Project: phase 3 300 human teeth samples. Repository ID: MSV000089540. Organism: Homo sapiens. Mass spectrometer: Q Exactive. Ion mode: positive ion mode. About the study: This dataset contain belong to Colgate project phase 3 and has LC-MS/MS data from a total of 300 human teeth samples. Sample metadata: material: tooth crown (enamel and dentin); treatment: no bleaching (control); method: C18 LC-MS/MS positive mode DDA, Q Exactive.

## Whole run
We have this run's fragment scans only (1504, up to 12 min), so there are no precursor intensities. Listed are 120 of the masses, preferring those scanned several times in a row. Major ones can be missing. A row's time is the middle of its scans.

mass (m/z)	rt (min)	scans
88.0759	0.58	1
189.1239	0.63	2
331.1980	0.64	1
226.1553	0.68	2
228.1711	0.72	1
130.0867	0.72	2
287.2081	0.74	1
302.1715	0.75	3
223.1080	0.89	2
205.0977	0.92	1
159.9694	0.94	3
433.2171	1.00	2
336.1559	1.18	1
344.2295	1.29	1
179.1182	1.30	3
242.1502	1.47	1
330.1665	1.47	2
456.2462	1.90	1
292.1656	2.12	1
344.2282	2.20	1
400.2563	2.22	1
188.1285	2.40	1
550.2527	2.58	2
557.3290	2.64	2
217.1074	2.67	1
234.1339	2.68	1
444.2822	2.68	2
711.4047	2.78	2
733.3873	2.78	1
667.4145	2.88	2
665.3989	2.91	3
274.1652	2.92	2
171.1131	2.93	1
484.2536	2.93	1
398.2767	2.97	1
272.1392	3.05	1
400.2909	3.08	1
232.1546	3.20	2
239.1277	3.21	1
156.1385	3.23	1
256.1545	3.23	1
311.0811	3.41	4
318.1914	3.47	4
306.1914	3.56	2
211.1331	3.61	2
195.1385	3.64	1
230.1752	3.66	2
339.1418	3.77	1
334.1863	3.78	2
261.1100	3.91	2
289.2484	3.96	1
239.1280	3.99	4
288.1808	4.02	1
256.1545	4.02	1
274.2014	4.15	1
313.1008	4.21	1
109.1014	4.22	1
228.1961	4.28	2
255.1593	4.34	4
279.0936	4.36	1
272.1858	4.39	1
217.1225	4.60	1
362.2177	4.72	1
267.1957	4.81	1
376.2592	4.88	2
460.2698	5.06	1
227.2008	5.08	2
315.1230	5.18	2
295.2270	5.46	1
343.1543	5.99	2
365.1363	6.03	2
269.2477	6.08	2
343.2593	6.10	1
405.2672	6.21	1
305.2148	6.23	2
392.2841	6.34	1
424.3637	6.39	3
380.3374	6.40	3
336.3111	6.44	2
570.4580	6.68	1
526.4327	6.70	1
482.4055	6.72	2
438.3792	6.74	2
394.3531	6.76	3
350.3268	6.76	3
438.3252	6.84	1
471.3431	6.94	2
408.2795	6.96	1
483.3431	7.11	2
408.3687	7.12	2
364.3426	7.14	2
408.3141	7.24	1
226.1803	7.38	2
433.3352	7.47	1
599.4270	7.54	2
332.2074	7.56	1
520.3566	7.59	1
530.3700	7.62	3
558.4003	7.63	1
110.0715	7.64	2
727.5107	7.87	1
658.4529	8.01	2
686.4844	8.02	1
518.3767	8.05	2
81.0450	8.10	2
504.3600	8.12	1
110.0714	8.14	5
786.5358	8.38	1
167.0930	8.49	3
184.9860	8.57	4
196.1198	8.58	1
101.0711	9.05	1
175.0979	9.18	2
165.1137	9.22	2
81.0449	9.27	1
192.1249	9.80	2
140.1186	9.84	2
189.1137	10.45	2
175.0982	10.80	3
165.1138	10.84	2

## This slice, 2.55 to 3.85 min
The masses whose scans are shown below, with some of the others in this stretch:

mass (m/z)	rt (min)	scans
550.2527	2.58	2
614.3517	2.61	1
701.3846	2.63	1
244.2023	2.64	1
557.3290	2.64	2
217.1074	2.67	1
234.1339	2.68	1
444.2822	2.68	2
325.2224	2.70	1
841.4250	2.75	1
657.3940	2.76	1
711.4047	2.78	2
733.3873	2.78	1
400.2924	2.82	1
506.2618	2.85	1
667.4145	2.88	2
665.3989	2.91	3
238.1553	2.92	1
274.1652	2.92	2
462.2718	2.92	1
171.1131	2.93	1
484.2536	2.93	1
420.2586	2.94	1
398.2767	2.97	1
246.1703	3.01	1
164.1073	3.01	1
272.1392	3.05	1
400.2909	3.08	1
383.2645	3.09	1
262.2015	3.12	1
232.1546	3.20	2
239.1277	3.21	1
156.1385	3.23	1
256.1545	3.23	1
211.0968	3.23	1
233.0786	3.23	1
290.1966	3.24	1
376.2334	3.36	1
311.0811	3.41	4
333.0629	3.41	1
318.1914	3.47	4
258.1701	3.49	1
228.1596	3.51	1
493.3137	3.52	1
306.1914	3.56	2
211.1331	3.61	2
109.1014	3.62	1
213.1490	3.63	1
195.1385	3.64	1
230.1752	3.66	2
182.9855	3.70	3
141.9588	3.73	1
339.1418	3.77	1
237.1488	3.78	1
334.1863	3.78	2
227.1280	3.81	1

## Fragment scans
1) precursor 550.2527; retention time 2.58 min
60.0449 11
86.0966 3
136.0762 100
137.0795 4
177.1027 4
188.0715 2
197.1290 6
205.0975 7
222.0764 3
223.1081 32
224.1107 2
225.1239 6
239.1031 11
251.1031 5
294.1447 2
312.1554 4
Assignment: Likely formula C25H35N5O9 ([M+H]+, ion C25H36N5O9+). Class: Polypeptides.
Candidates for C25H35N5O9 [M+H]+, with the chance of each: CC(C)CC(NC(=O)C1CCC(=O)N1)C(=O)NC(CO)C(=O)NC(Cc1ccc(O)cc1)C(=O)NCC(=O)O (in silico) (0.12) | CCC(C)C(NC(=O)C1CCC(=O)N1)C(=O)NC(CO)C(=O)NC(Cc1ccc(O)cc1)C(=O)NCC(=O)O (in silico) (0.04) | not listed (0.84)
Peak assignments: m/z 251.1031 C12H15N2O4+ | m/z 239.1031 C11H15N2O4+ | m/z 225.1239 C11H17N2O3+ | m/z 223.1081 C11H15N2O3+ | m/z 205.0975 C11H13N2O2+ | m/z 197.1290 C10H17N2O2+ | m/z 136.0762 C8H10NO+ | m/z 60.0449 C2H6NO+

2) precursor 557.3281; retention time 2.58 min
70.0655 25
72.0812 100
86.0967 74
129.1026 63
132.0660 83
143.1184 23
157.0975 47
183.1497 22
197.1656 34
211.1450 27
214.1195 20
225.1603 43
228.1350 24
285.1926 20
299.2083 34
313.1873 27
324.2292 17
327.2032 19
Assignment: Likely formula C25H44N6O8 ([M+H]+, ion C25H45N6O8+).
Peak assignments: m/z 324.2292 C17H30N3O3+ | m/z 299.2083 C14H27N4O3+ | m/z 285.1926 C13H25N4O3+ | m/z 228.1350 C10H18N3O3+ | m/z 225.1603 C12H21N2O2+ | m/z 214.1195 C9H16N3O3+ | m/z 211.1450 C11H19N2O2+ | m/z 197.1656 C11H21N2O+ | m/z 183.1497 C10H19N2O+ | m/z 157.0975 C7H13N2O2+ | m/z 143.1184 C7H15N2O+ | m/z 132.0660 C5H10NO3+ | m/z 129.1026 C6H13N2O+ | m/z 86.0967 C5H12N+ | m/z 72.0812 C4H10N+ | m/z 70.0655 C4H8N+

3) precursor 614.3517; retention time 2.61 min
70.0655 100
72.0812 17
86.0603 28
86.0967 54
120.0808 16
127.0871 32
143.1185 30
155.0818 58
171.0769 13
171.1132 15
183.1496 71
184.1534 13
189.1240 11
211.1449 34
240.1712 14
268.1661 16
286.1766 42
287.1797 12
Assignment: By mass alone: 171.1132 C8H15N2O2+, 171.0769 C7H11N2O3+, 155.0818 C7H11N2O2+, 143.1185 C7H15N2O+, 127.0871 C6H11N2O+, 120.0808 C8H10N+, 86.0967 C5H12N+, 86.0603 C4H8NO+, 72.0812 C4H10N+, 70.0655 C4H8N+. Often a marker: 120.0808 (phenylalanine immonium), 86.0967 (leucine or isoleucine immonium), 70.0655 (proline immonium); isomers are possible.

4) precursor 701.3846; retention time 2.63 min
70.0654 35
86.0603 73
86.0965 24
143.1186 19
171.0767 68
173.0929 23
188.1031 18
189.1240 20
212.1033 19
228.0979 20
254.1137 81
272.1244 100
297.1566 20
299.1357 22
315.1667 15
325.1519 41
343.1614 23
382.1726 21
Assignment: By mass alone: 173.0929 C7H13N2O3+, 171.0767 C7H11N2O3+, 143.1186 C7H15N2O+, 86.0965 C5H12N+, 86.0603 C4H8NO+, 70.0654 C4H8N+. Often a marker: 86.0965 (leucine or isoleucine immonium), 70.0654 (proline immonium); isomers are possible.

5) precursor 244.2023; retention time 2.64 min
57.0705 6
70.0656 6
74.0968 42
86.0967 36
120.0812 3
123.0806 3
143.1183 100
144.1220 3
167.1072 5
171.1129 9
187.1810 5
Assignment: Likely formula C12H25N3O2 ([M+H]+, ion C12H26N3O2+). Class: Carboxylic acids and derivatives.
Candidates for C12H25N3O2 [M+H]+, with the chance of each: CC(C)CNC(=O)C(CC(C)C)NC(=O)CN (in silico) (0.10) | CCC(C)C(NC(=O)CN)C(=O)NCC(C)C (in silico) (0.10) | not listed (0.80)
Peak assignments: m/z 187.1810 C10H23N2O+ (loss of C2H3NO) | m/z 171.1129 C8H15N2O2+ (loss of C4H11N) | m/z 143.1183 C7H15N2O+ | m/z 86.0967 C5H12N+ | m/z 74.0968 C4H12N+ | m/z 70.0656 C4H8N+ | m/z 57.0705 C4H9+

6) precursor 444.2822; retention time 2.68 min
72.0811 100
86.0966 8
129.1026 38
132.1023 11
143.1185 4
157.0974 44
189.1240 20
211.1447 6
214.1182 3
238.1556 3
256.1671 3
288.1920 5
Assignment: Likely formula C20H37N5O6 ([M+H]+, ion C20H38N5O6+).
Candidates for C20H37N5O6 [M+H]+, with the chance of each: CC(NC(=O)C(NC(=O)C(NC(=O)C(NC(=O)CN)C(C)C)C(C)C)C(C)C)C(=O)O (in silico) (0.12) | CC(NC(=O)C(NC(=O)C(NC(=O)CN)C(C)C)C(C)C)C(=O)NC(C(=O)O)C(C)C (in silico) (0.03) | not listed (0.85)
Peak assignments: m/z 288.1920 C13H26N3O4+ | m/z 211.1447 C11H19N2O2+ | m/z 189.1240 C8H17N2O3+ | m/z 157.0974 C7H13N2O2+ | m/z 143.1185 C7H15N2O+ | m/z 132.1023 C6H14NO2+ | m/z 129.1026 C6H13N2O+ | m/z 86.0966 C5H12N+ | m/z 72.0811 C4H10N+

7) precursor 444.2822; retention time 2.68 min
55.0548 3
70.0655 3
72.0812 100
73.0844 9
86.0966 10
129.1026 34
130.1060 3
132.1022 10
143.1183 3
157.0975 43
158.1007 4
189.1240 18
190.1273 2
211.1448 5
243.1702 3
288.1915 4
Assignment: Likely formula C20H37N5O6 ([M+H]+, ion C20H38N5O6+).
Candidates for C20H37N5O6 [M+H]+, with the chance of each: CC(NC(=O)C(NC(=O)C(NC(=O)C(NC(=O)CN)C(C)C)C(C)C)C(C)C)C(=O)O (in silico) (0.12) | CC(NC(=O)C(NC(=O)C(NC(=O)CN)C(C)C)C(C)C)C(=O)NC(C(=O)O)C(C)C (in silico) (0.03) | not listed (0.85)
Peak assignments: m/z 211.1448 C11H19N2O2+ | m/z 189.1240 C8H17N2O3+ | m/z 157.0975 C7H13N2O2+ | m/z 132.1022 C6H14NO2+ | m/z 129.1026 C6H13N2O+ | m/z 86.0966 C5H12N+ | m/z 72.0812 C4H10N+

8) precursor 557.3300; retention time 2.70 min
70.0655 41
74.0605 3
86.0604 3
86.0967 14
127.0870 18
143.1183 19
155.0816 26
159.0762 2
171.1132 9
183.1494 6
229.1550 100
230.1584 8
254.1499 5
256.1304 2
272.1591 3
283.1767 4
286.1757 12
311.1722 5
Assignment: Likely formula C25H44N6O8 ([M+H]+, ion C25H45N6O8+).
Peak assignments: m/z 311.1722 C14H23N4O4+ | m/z 286.1757 C11H22N6O3+• | m/z 254.1499 C12H20N3O3+ | m/z 229.1550 C11H21N2O3+ | m/z 183.1494 C10H19N2O+ | m/z 171.1132 C8H15N2O2+ | m/z 155.0816 C7H11N2O2+ | m/z 143.1183 C7H15N2O+ | m/z 127.0870 C6H11N2O+ | m/z 86.0967 C5H12N+ | m/z 70.0655 C4H8N+

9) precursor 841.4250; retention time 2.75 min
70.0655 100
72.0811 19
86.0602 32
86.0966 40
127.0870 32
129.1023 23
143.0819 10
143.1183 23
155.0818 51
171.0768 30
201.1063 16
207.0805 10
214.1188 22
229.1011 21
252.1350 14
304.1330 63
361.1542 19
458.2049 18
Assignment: By mass alone: 171.0768 C7H11N2O3+, 155.0818 C7H11N2O2+, 143.1183 C7H15N2O+, 143.0819 C6H11N2O2+, 129.1023 C6H13N2O+, 127.0870 C6H11N2O+, 86.0966 C5H12N+, 86.0602 C4H8NO+, 72.0811 C4H10N+, 70.0655 C4H8N+. Often a marker: 86.0966 (leucine or isoleucine immonium), 70.0655 (proline immonium); isomers are possible.

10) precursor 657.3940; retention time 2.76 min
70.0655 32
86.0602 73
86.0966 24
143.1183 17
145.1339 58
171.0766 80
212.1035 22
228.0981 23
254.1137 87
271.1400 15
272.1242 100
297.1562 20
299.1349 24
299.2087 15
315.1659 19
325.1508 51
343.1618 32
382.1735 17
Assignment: By mass alone: 171.0766 C7H11N2O3+, 145.1339 C7H17N2O+, 143.1183 C7H15N2O+, 86.0966 C5H12N+, 86.0602 C4H8NO+, 70.0655 C4H8N+. Often a marker: 86.0966 (leucine or isoleucine immonium), 70.0655 (proline immonium); isomers are possible.

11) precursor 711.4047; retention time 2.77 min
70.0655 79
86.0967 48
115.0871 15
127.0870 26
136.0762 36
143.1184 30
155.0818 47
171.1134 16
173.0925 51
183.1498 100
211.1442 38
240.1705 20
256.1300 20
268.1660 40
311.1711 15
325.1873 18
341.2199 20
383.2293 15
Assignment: The ion is C32H55N8O10+. Class: Carboxylic acids and derivatives.
Peak assignments: m/z 268.1660 C13H22N3O3+ | m/z 256.1300 C11H18N3O4+ | m/z 240.1705 C12H22N3O2+ | m/z 211.1442 C11H19N2O2+ | m/z 183.1498 C10H19N2O+ | m/z 173.0925 C7H13N2O3+ | m/z 171.1134 C8H15N2O2+ | m/z 155.0818 C7H11N2O2+ | m/z 143.1184 C7H15N2O+ | m/z 136.0762 C8H10NO+ | m/z 127.0870 C6H11N2O+ | m/z 115.0871 C5H11N2O+ | m/z 86.0967 C5H12N+ | m/z 70.0655 C4H8N+

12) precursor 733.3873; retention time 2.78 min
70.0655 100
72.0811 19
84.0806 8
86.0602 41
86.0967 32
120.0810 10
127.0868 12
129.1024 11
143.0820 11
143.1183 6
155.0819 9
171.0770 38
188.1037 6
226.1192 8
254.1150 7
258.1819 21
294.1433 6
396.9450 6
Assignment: The ion is C32H54N8NaO10+. This ion alone may not settle the call.
Peak assignments: m/z 258.1819 C12H24N3O3+ | m/z 226.1192 C10H16N3O3+ | m/z 188.1037 C7H14N3O3+ | m/z 171.0770 C7H11N2O3+ | m/z 155.0819 C7H11N2O2+ | m/z 143.1183 C7H15N2O+ | m/z 143.0820 C6H11N2O2+ | m/z 129.1024 C6H13N2O+ | m/z 127.0868 C6H11N2O+ | m/z 120.0810 C8H10N+ | m/z 86.0967 C5H12N+ | m/z 86.0602 C4H8NO+ | m/z 84.0806 C5H10N+ | m/z 72.0811 C4H10N+ | m/z 70.0655 C4H8N+

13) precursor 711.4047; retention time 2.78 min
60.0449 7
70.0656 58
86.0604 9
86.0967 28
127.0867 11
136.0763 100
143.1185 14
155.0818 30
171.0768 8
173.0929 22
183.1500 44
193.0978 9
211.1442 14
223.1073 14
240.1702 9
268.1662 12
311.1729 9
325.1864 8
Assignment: The ion is C32H55N8O10+. Class: Carboxylic acids and derivatives.
Peak assignments: m/z 325.1864 C14H29O8+ | m/z 268.1662 C13H22N3O3+ | m/z 211.1442 C11H19N2O2+ | m/z 193.0978 C10H13N2O2+ | m/z 183.1500 C10H19N2O+ | m/z 173.0929 C7H13N2O3+ | m/z 171.0768 C7H11N2O3+ | m/z 155.0818 C7H11N2O2+ | m/z 143.1185 C7H15N2O+ | m/z 136.0763 C8H10NO+ | m/z 127.0867 C6H11N2O+ | m/z 86.0967 C5H12N+ | m/z 86.0604 C4H8NO+ | m/z 70.0656 C4H8N+ | m/z 60.0449 C2H6NO+

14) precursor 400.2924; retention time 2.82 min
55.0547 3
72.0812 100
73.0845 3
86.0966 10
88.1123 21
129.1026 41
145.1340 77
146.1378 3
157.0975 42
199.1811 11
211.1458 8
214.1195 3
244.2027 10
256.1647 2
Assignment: Likely formula C19H37N5O4 ([M+H]+, ion C19H38N5O4+).
Peak assignments: m/z 244.2027 C12H26N3O2+ | m/z 199.1811 C11H23N2O+ | m/z 157.0975 C7H13N2O2+ | m/z 145.1340 C7H17N2O+ | m/z 129.1026 C6H13N2O+ | m/z 88.1123 C5H14N+ | m/z 86.0966 C5H12N+ | m/z 72.0812 C4H10N+

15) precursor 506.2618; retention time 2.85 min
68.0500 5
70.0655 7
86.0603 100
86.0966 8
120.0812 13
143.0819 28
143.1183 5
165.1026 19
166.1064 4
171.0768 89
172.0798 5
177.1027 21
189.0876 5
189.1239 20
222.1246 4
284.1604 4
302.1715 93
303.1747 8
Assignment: Likely formula C24H35N5O7 ([M+H]+, ion C24H36N5O7+). Class: Carboxylic acids and derivatives.
Peak assignments: m/z 302.1715 C13H24N3O5+ | m/z 189.1239 C8H17N2O3+ | m/z 189.0876 C7H13N2O4+ | m/z 177.1027 C10H13N2O+ | m/z 171.0768 C7H11N2O3+ | m/z 165.1026 C9H13N2O+ | m/z 143.1183 C7H15N2O+ | m/z 143.0819 C6H11N2O2+ | m/z 120.0812 C8H10N+ | m/z 86.0966 C5H12N+ | m/z 86.0603 C4H8NO+ | m/z 70.0655 C4H8N+ | m/z 68.0500 C4H6N+

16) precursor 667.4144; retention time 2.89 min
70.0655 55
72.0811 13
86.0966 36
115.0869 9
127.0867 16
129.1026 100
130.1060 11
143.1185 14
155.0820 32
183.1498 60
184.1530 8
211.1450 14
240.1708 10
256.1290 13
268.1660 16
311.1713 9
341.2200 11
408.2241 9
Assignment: Likely formula C31H54N8O8 ([M+H]+, ion C31H55N8O8+). Class: Carboxylic acids and derivatives.
Peak assignments: m/z 268.1660 C13H22N3O3+ | m/z 256.1290 C11H18N3O4+ | m/z 240.1708 C12H22N3O2+ | m/z 211.1450 C11H19N2O2+ | m/z 183.1498 C10H19N2O+ | m/z 155.0820 C7H11N2O2+ | m/z 143.1185 C7H15N2O+ | m/z 129.1026 C6H13N2O+ | m/z 127.0867 C6H11N2O+ | m/z 115.0869 C5H11N2O+ | m/z 86.0966 C5H12N+ | m/z 72.0811 C4H10N+ | m/z 70.0655 C4H8N+

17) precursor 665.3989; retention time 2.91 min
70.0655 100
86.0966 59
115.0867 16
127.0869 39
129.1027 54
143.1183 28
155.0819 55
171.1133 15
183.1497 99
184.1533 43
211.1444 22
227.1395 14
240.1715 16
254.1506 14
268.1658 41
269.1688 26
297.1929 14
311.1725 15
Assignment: Likely formula C31H52N8O8 ([M+H]+, ion C31H53N8O8+).
Peak assignments: m/z 297.1929 C14H25N4O3+ | m/z 268.1658 C13H22N3O3+ | m/z 254.1506 C12H20N3O3+ | m/z 240.1715 C12H22N3O2+ | m/z 227.1395 C11H19N2O3+ | m/z 211.1444 C11H19N2O2+ | m/z 183.1497 C10H19N2O+ | m/z 171.1133 C8H15N2O2+ | m/z 155.0819 C7H11N2O2+ | m/z 143.1183 C7H15N2O+ | m/z 129.1027 C6H13N2O+ | m/z 127.0869 C6H11N2O+ | m/z 115.0867 C5H11N2O+ | m/z 86.0966 C5H12N+ | m/z 70.0655 C4H8N+

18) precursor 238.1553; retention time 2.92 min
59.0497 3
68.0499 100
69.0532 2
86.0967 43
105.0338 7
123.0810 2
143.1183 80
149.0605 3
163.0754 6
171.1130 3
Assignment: Ion formula probably C12H20N3O2+. Class: Carboxylic acids and derivatives.
Peak assignments: m/z 163.0754 C10H11O2+ (loss of C2H9N3) | m/z 143.1183 C7H15N2O+ (loss of C5H5NO) | m/z 105.0338 C7H5O+ | m/z 86.0967 C5H12N+ | m/z 68.0499 C4H6N+

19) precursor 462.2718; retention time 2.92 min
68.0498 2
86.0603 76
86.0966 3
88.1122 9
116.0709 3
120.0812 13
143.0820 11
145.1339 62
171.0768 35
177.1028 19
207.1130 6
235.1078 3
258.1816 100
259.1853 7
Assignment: Ion formula probably C23H36N5O5+.
Candidates for C23H35N5O5 [M+H]+, with the chance of each: CCC(=O)NCC(=O)NCC(=O)NC(Cc1ccccc1)C(=O)NCC(=O)NCC(C)(C)C (0.17) | not listed (0.83)
Peak assignments: m/z 258.1816 C12H24N3O3+ | m/z 207.1130 C11H15N2O2+ | m/z 177.1028 C10H13N2O+ | m/z 171.0768 C7H11N2O3+ | m/z 145.1339 C7H17N2O+ | m/z 143.0820 C6H11N2O2+ | m/z 120.0812 C8H10N+ | m/z 88.1122 C5H14N+ | m/z 86.0603 C4H8NO+

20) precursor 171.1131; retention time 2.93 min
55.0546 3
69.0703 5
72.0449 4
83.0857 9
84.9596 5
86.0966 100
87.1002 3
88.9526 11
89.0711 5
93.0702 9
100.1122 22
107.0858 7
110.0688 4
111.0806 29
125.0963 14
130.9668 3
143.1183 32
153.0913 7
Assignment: Ion formula probably C8H15N2O2+. The call may need more than this one scan.
Peak assignments: m/z 143.1183 C7H15N2O+ (loss of CO) | m/z 111.0806 C7H11O+ (loss of CH4N2O) | m/z 100.1122 C6H14N+ (loss of C2HNO2) | m/z 93.0702 C7H9+ (loss of CH6N2O2) | m/z 89.0711 C3H9N2O+ (loss of C5H6O) | m/z 86.0966 C5H12N+ (loss of C3H3NO2) | m/z 83.0857 C6H11+ (loss of C2H4N2O2) | m/z 69.0703 C5H9+

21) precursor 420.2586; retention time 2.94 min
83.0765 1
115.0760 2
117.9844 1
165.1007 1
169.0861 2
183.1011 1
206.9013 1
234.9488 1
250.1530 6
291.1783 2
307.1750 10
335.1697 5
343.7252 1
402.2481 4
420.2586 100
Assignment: Ion formula probably C19H35N5NaO4+.
Peak assignments: m/z 420.2586 C19H35N5NaO4+ (precursor) | m/z 402.2481 C19H33N5NaO3+ (loss of H2O) | m/z 335.1697 C14H24N4NaO4+ (loss of C5H11N) | m/z 307.1750 C13H24N4NaO3+ | m/z 250.1530 C11H21N3NaO2+ | m/z 183.1011 C10H15O3+ | m/z 169.0861 C9H13O3+ | m/z 165.1007 C7H14N2NaO+ | m/z 115.0760 C6H11O2+

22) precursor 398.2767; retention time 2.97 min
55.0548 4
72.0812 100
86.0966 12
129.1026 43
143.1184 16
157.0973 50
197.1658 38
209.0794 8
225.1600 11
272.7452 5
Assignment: Ion formula probably C19H36N5O4+.
Peak assignments: m/z 225.1600 C12H21N2O2+ | m/z 197.1658 C11H21N2O+ | m/z 157.0973 C7H13N2O2+ | m/z 143.1184 C7H15N2O+ | m/z 129.1026 C6H13N2O+ | m/z 86.0966 C5H12N+ | m/z 72.0812 C4H10N+

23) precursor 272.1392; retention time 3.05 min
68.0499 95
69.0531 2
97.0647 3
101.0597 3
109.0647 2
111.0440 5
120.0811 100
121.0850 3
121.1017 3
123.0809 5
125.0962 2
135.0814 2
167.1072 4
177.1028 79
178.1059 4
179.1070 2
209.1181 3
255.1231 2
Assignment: Formula candidates: C15H18N3O2+, score 0.19. By mass alone: 123.0809 C8H11O+, 120.0811 C8H10N+, 111.0440 C6H7O2+, 68.0499 C4H6N+. Often a marker: 120.0811 (phenylalanine immonium); isomers are possible.

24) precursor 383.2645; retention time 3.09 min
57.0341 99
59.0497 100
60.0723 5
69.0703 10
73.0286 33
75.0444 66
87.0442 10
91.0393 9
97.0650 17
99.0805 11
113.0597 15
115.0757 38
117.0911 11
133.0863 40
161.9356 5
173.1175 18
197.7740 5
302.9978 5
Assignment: Likely formula C18H38O8 ([M+H]+, ion C18H39O8+). Class: Organooxygen compounds.
Peak assignments: m/z 173.1175 C9H17O3+ | m/z 133.0863 C6H13O3+ | m/z 117.0911 C6H13O2+ | m/z 115.0757 C6H11O2+ | m/z 113.0597 C6H9O2+ | m/z 99.0805 C6H11O+ | m/z 97.0650 C6H9O+ | m/z 91.0393 C3H7O3+ | m/z 87.0442 C4H7O2+ | m/z 75.0444 C3H7O2+ | m/z 73.0286 C3H5O2+ | m/z 69.0703 C5H9+ | m/z 59.0497 C3H7O+ | m/z 57.0341 C3H5O+

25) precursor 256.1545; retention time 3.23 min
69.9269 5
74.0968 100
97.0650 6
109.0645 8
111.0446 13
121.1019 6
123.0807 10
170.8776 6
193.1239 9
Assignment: Ion formula probably C13H22NO4+. This ion alone may not settle the call.
Peak assignments: m/z 123.0807 C8H11O+ | m/z 121.1019 C9H13+ | m/z 111.0446 C6H7O2+ | m/z 109.0645 C7H9O+ | m/z 97.0650 C6H9O+

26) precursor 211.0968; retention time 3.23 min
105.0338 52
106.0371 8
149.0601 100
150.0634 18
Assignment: Likely 2-(2-Hydroxyethoxy)ethyl benzoate, O=C(OCCOCCO)c1ccccc1 (C11H14O4, [M+H]+). Class: Benzene and substituted derivatives.
Candidates for C11H14O4 [M+H]+, with the chance of each: 2-(2-Hydroxyethoxy)ethyl benzoate, O=C(OCCOCCO)c1ccccc1 (0.76) | not listed (0.24)
Peak assignments: m/z 149.0601 C9H9O2+ (*CCOC(=O)c1ccccc1) | m/z 105.0338 C7H5O+ benzoyl

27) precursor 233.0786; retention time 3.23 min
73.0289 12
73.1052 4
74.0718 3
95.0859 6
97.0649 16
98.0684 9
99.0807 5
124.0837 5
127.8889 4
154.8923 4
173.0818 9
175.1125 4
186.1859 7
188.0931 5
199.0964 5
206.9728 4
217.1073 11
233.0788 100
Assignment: Comes out with scan 26, and the two masses fit one molecule, C11H14O4, as [M+H]+ there and [M+Na]+ here. The ion is then C11H14NaO4+.

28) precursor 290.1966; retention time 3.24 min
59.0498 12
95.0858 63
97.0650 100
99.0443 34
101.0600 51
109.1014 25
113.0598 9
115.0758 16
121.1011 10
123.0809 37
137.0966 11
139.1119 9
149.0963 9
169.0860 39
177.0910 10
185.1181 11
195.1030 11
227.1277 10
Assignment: Likely formula C14H24O5 ([M+NH4]+, ion C14H28NO5+).
Peak assignments: m/z 227.1277 C12H19O4+ | m/z 195.1030 C11H15O3+ | m/z 185.1181 C10H17O3+ | m/z 177.0910 C11H13O2+ | m/z 149.0963 C10H13O+ | m/z 139.1119 C9H15O+ | m/z 137.0966 C9H13O+ | m/z 123.0809 C8H11O+ | m/z 121.1011 C9H13+ | m/z 115.0758 C6H11O2+ | m/z 113.0598 C6H9O2+ | m/z 109.1014 C8H13+ | m/z 101.0600 C5H9O2+ | m/z 99.0443 C5H7O2+ | m/z 97.0650 C6H9O+ | m/z 95.0858 C7H11+ | m/z 59.0498 C3H7O+

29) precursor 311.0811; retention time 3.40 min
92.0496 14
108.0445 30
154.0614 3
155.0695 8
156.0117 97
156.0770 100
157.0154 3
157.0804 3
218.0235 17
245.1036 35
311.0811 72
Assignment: C12H14N4O4S, seen as [M+H]+. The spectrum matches Sulfadimethoxine, COc1cc(NS(=O)(=O)c2ccc(N)cc2)nc(OC)n1 (MSI level 2). Could also be Sulfadoxine (COc1ncnc(NS(=O)(=O)c2ccc(N)cc2)c1OC). Compound class: Benzenoids / Benzene and substituted derivatives.
Peak assignments: m/z 311.0811 C12H15N4O4S+ (precursor) | m/z 245.1036 C12H13N4O2+ (loss of H2O2S) | m/z 218.0235 C6H8N3O4S+ (loss of C6H7N) | m/z 156.0770 C6H10N3O2+ | m/z 156.0117 C6H6NO2S+ | m/z 108.0445 C6H6NO+ | m/z 92.0496 C6H6N+

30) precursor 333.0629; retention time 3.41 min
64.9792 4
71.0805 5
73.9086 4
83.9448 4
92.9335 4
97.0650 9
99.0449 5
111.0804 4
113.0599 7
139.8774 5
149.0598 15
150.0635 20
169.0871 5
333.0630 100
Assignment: Elutes with scan 29, and the two masses fit one molecule, C12H14N4O4S, as [M+H]+ there and [M+Na]+ here. Likely Sulfadimethoxine, COc1cc(NS(=O)(=O)c2ccc(N)cc2)nc(OC)n1 (C12H14N4O4S, [M+Na]+). Class: Benzene and substituted derivatives. This ion alone may not settle the call.
Peak assignments: m/z 333.0630 C12H14N4NaO4S+ (precursor) | m/z 169.0871 C9H13O3+ | m/z 150.0635 C5H9N3NaO+ | m/z 149.0598 C9H9O2+ | m/z 113.0599 C6H9O2+ | m/z 111.0804 C7H11O+ | m/z 99.0449 C5H7O2+ | m/z 97.0650 C6H9O+

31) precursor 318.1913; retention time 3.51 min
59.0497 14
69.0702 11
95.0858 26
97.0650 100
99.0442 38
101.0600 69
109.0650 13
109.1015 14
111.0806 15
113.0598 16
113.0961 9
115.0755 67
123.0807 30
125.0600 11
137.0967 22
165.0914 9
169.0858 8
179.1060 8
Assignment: Likely formula C15H24O6 ([M+NH4]+, ion C15H28NO6+).
Candidates for C15H24O6 [M+NH4]+, with the chance of each: CC=COC1C(C2COC(C)(C)O2)OC2OC(C)(C)OC21 (0.11) | not listed (0.89)
Peak assignments: m/z 169.0858 C9H13O3+ | m/z 165.0914 C10H13O2+ | m/z 137.0967 C9H13O+ | m/z 125.0600 C7H9O2+ | m/z 123.0807 C8H11O+ | m/z 115.0755 C6H11O2+ | m/z 113.0961 C7H13O+ | m/z 113.0598 C6H9O2+ | m/z 111.0806 C7H11O+ | m/z 109.1015 C8H13+ | m/z 109.0650 C7H9O+ | m/z 101.0600 C5H9O2+ | m/z 99.0442 C5H7O2+ | m/z 97.0650 C6H9O+ | m/z 95.0858 C7H11+ | m/z 69.0702 C5H9+ | m/z 59.0497 C3H7O+

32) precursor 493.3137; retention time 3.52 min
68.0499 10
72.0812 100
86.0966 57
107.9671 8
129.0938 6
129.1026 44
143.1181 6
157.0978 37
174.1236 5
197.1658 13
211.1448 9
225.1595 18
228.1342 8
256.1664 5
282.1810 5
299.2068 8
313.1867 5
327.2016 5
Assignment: Ion formula probably C24H41N6O5+. Class: Carboxylic acids and derivatives.
Peak assignments: m/z 313.1867 C14H25N4O4+ | m/z 282.1810 C14H24N3O3+ | m/z 256.1664 C12H22N3O3+ | m/z 228.1342 C10H18N3O3+ | m/z 225.1595 C12H21N2O2+ | m/z 211.1448 C11H19N2O2+ | m/z 197.1658 C11H21N2O+ | m/z 174.1236 C7H16N3O2+ | m/z 157.0978 C7H13N2O2+ | m/z 143.1181 C7H15N2O+ | m/z 129.1026 C6H13N2O+ | m/z 86.0966 C5H12N+ | m/z 72.0812 C4H10N+ | m/z 68.0499 C4H6N+

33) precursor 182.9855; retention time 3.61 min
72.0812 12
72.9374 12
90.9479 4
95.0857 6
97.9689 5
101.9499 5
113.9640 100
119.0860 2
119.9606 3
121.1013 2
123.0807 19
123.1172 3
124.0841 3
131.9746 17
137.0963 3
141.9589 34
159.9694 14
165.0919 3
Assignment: Likely inorganic or metal-containing ion.

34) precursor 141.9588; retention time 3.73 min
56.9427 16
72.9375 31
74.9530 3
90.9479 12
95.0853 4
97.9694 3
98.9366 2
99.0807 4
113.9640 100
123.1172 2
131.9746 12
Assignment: Likely inorganic or metal-containing ion.

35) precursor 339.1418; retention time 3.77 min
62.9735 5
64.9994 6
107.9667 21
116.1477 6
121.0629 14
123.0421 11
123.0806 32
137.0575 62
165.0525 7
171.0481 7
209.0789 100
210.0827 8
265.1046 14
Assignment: Likely formula C15H24O7 ([M+Na]+, ion C15H24NaO7+).
Peak assignments: m/z 265.1046 C12H18NaO5+ (loss of C3H6O2) | m/z 209.0789 C9H14NaO4+ | m/z 165.0525 C7H10NaO3+ | m/z 137.0575 C6H10NaO2+ | m/z 123.0806 C8H11O+ | m/z 123.0421 C5H8NaO2+ | m/z 121.0629 C6H10NaO+ | m/z 64.9994 C2H2NaO+

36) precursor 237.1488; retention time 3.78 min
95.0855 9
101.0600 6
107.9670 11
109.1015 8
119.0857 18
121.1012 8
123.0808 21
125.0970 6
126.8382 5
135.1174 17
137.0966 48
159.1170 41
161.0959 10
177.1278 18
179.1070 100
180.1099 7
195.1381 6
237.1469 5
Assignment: Likely formula C14H20O3 ([M+H]+, ion C14H21O3+).
Candidates for C14H20O3 [M+H]+, with the chance of each: CC(=O)C=C(C)C12OOC(C=C1C)CC2(C)C (0.47) | CC(=O)C=C(C)C12OC1(C)C1OC1CC2(C)C (0.12) | 4-[5-(4-oxopentan-2-yl)furan-2-yl]pentan-2-one, CC(=O)CC(C)c1ccc(C(C)CC(C)=O)o1 (0.10) | not listed (0.31)
Peak assignments: m/z 237.1469 C14H21O3+ (precursor) | m/z 195.1381 C12H19O2+ (loss of C2H2O) | m/z 179.1070 C11H15O2+ (loss of C3H6O) | m/z 177.1278 C12H17O+ (loss of C2H4O2) | m/z 161.0959 C11H13O+ (loss of C3H8O2) | m/z 159.1170 C12H15+ (loss of C2H6O3) | m/z 137.0966 C9H13O+ | m/z 135.1174 C10H15+ | m/z 125.0970 C8H13O+ | m/z 123.0808 C8H11O+ | m/z 121.1012 C9H13+ | m/z 119.0857 C9H11+ | m/z 109.1015 C8H13+ | m/z 101.0600 C5H9O2+ | m/z 95.0855 C7H11+

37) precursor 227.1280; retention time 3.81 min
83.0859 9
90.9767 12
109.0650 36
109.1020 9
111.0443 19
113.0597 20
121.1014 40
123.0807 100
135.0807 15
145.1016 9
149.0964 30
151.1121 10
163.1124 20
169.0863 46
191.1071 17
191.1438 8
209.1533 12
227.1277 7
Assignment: Likely formula C12H18O4 ([M+H]+, ion C12H19O4+).
Peak assignments: m/z 227.1277 C12H19O4+ (precursor) | m/z 191.1071 C12H15O2+ (loss of 2 H2O) | m/z 169.0863 C9H13O3+ (loss of C3H6O) | m/z 163.1124 C11H15O+ (loss of CH2O2 + H2O) | m/z 151.1121 C10H15O+ (loss of C2H4O3) | m/z 149.0964 C10H13O+ (loss of C2H6O3) | m/z 145.1016 C11H13+ | m/z 135.0807 C9H11O+ (loss of C3H8O3) | m/z 123.0807 C8H11O+ | m/z 121.1014 C9H13+ | m/z 113.0597 C6H9O2+ | m/z 111.0443 C6H7O2+ | m/z 109.1020 C8H13+ | m/z 109.0650 C7H9O+ | m/z 83.0859 C6H11+

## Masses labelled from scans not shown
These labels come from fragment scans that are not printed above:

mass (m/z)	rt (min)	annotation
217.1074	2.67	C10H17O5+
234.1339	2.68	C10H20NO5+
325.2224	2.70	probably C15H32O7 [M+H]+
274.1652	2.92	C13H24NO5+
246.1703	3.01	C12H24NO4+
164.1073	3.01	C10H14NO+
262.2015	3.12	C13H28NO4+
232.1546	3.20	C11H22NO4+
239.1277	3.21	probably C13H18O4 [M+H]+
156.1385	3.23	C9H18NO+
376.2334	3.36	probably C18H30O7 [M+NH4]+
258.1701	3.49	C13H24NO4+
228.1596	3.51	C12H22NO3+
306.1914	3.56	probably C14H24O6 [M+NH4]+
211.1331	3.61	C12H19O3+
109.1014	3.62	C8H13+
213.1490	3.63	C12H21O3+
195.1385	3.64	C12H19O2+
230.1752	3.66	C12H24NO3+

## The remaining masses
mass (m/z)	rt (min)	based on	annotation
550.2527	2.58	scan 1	probably C25H35N5O9 [M+H]+
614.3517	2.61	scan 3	unknown
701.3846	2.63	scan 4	unknown
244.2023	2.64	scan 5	probably C12H25N3O2 [M+H]+
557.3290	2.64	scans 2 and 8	probably C25H44N6O8 [M+H]+
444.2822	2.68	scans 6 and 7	probably C20H37N5O6 [M+H]+
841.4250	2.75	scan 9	unknown
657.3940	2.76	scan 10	unknown
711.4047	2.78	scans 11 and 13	C32H55N8O10+
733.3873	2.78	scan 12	probably C32H54N8NaO10+
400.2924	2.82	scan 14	probably C19H37N5O4 [M+H]+
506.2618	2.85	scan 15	probably C24H35N5O7 [M+H]+
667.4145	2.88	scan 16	probably C31H54N8O8 [M+H]+
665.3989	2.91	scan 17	probably C31H52N8O8 [M+H]+
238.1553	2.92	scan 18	tentatively C12H20N3O2+
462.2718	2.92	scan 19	tentatively C23H36N5O5+
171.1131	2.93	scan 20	tentatively C8H15N2O2+
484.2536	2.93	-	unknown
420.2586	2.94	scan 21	tentatively C19H35N5NaO4+
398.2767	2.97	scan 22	tentatively C19H36N5O4+
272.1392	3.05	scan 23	unknown
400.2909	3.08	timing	probably [M+NH4]+ of the molecule that gives 383.2645 (C18H38O8)
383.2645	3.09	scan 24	probably C18H38O8 [M+H]+
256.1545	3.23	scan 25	tentatively C13H22NO4+
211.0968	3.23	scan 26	likely 2-(2-Hydroxyethoxy)ethyl benzoate, C11H14O4 [M+H]+, usually a lab contaminant
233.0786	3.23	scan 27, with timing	probably [M+Na]+ of the molecule that gives 211.0968 (likely 2-(2-Hydroxyethoxy)ethyl benzoate), usually a lab contaminant
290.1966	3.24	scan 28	probably C14H24O5 [M+NH4]+
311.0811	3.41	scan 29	putatively Sulfadimethoxine or an isomer, C12H14N4O4S [M+H]+, often an added standard
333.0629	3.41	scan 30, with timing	probably [M+Na]+ of the molecule that gives 311.0811 (putatively Sulfadimethoxine or an isomer), often an added standard
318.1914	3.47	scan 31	probably C15H24O6 [M+NH4]+
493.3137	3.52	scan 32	tentatively C24H41N6O5+
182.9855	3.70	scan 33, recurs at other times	probably an inorganic or metal-containing ion (perhaps background, or a peak's tail)
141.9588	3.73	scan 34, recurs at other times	probably an inorganic or metal-containing ion (perhaps background, or a peak's tail)
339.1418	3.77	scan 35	probably C15H24O7 [M+Na]+
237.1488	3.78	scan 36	probably C14H20O3 [M+H]+
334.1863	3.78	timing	probably [M+NH4]+ of the molecule that gives 339.1418 (C15H24O7)
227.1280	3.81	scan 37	probably C12H18O4 [M+H]+

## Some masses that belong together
- At 3.09 min, 2 masses probably come from one molecule, C18H38O8: 383.2645 [M+H]+ and 400.2909 [M+NH4]+.
- At 3.23 min, 2 masses probably come from one molecule, likely 2-(2-Hydroxyethoxy)ethyl benzoate (C11H14O4), usually a lab contaminant: 211.0968 [M+H]+ and 233.0786 [M+Na]+.
- At 3.41 min, 2 masses probably come from one molecule, putatively Sulfadimethoxine or an isomer (C12H14N4O4S), often an added standard: 311.0811 [M+H]+ and 333.0629 [M+Na]+.
- At 3.77 min, 2 masses probably come from one molecule, C15H24O7: 339.1418 [M+Na]+ and 334.1863 [M+NH4]+.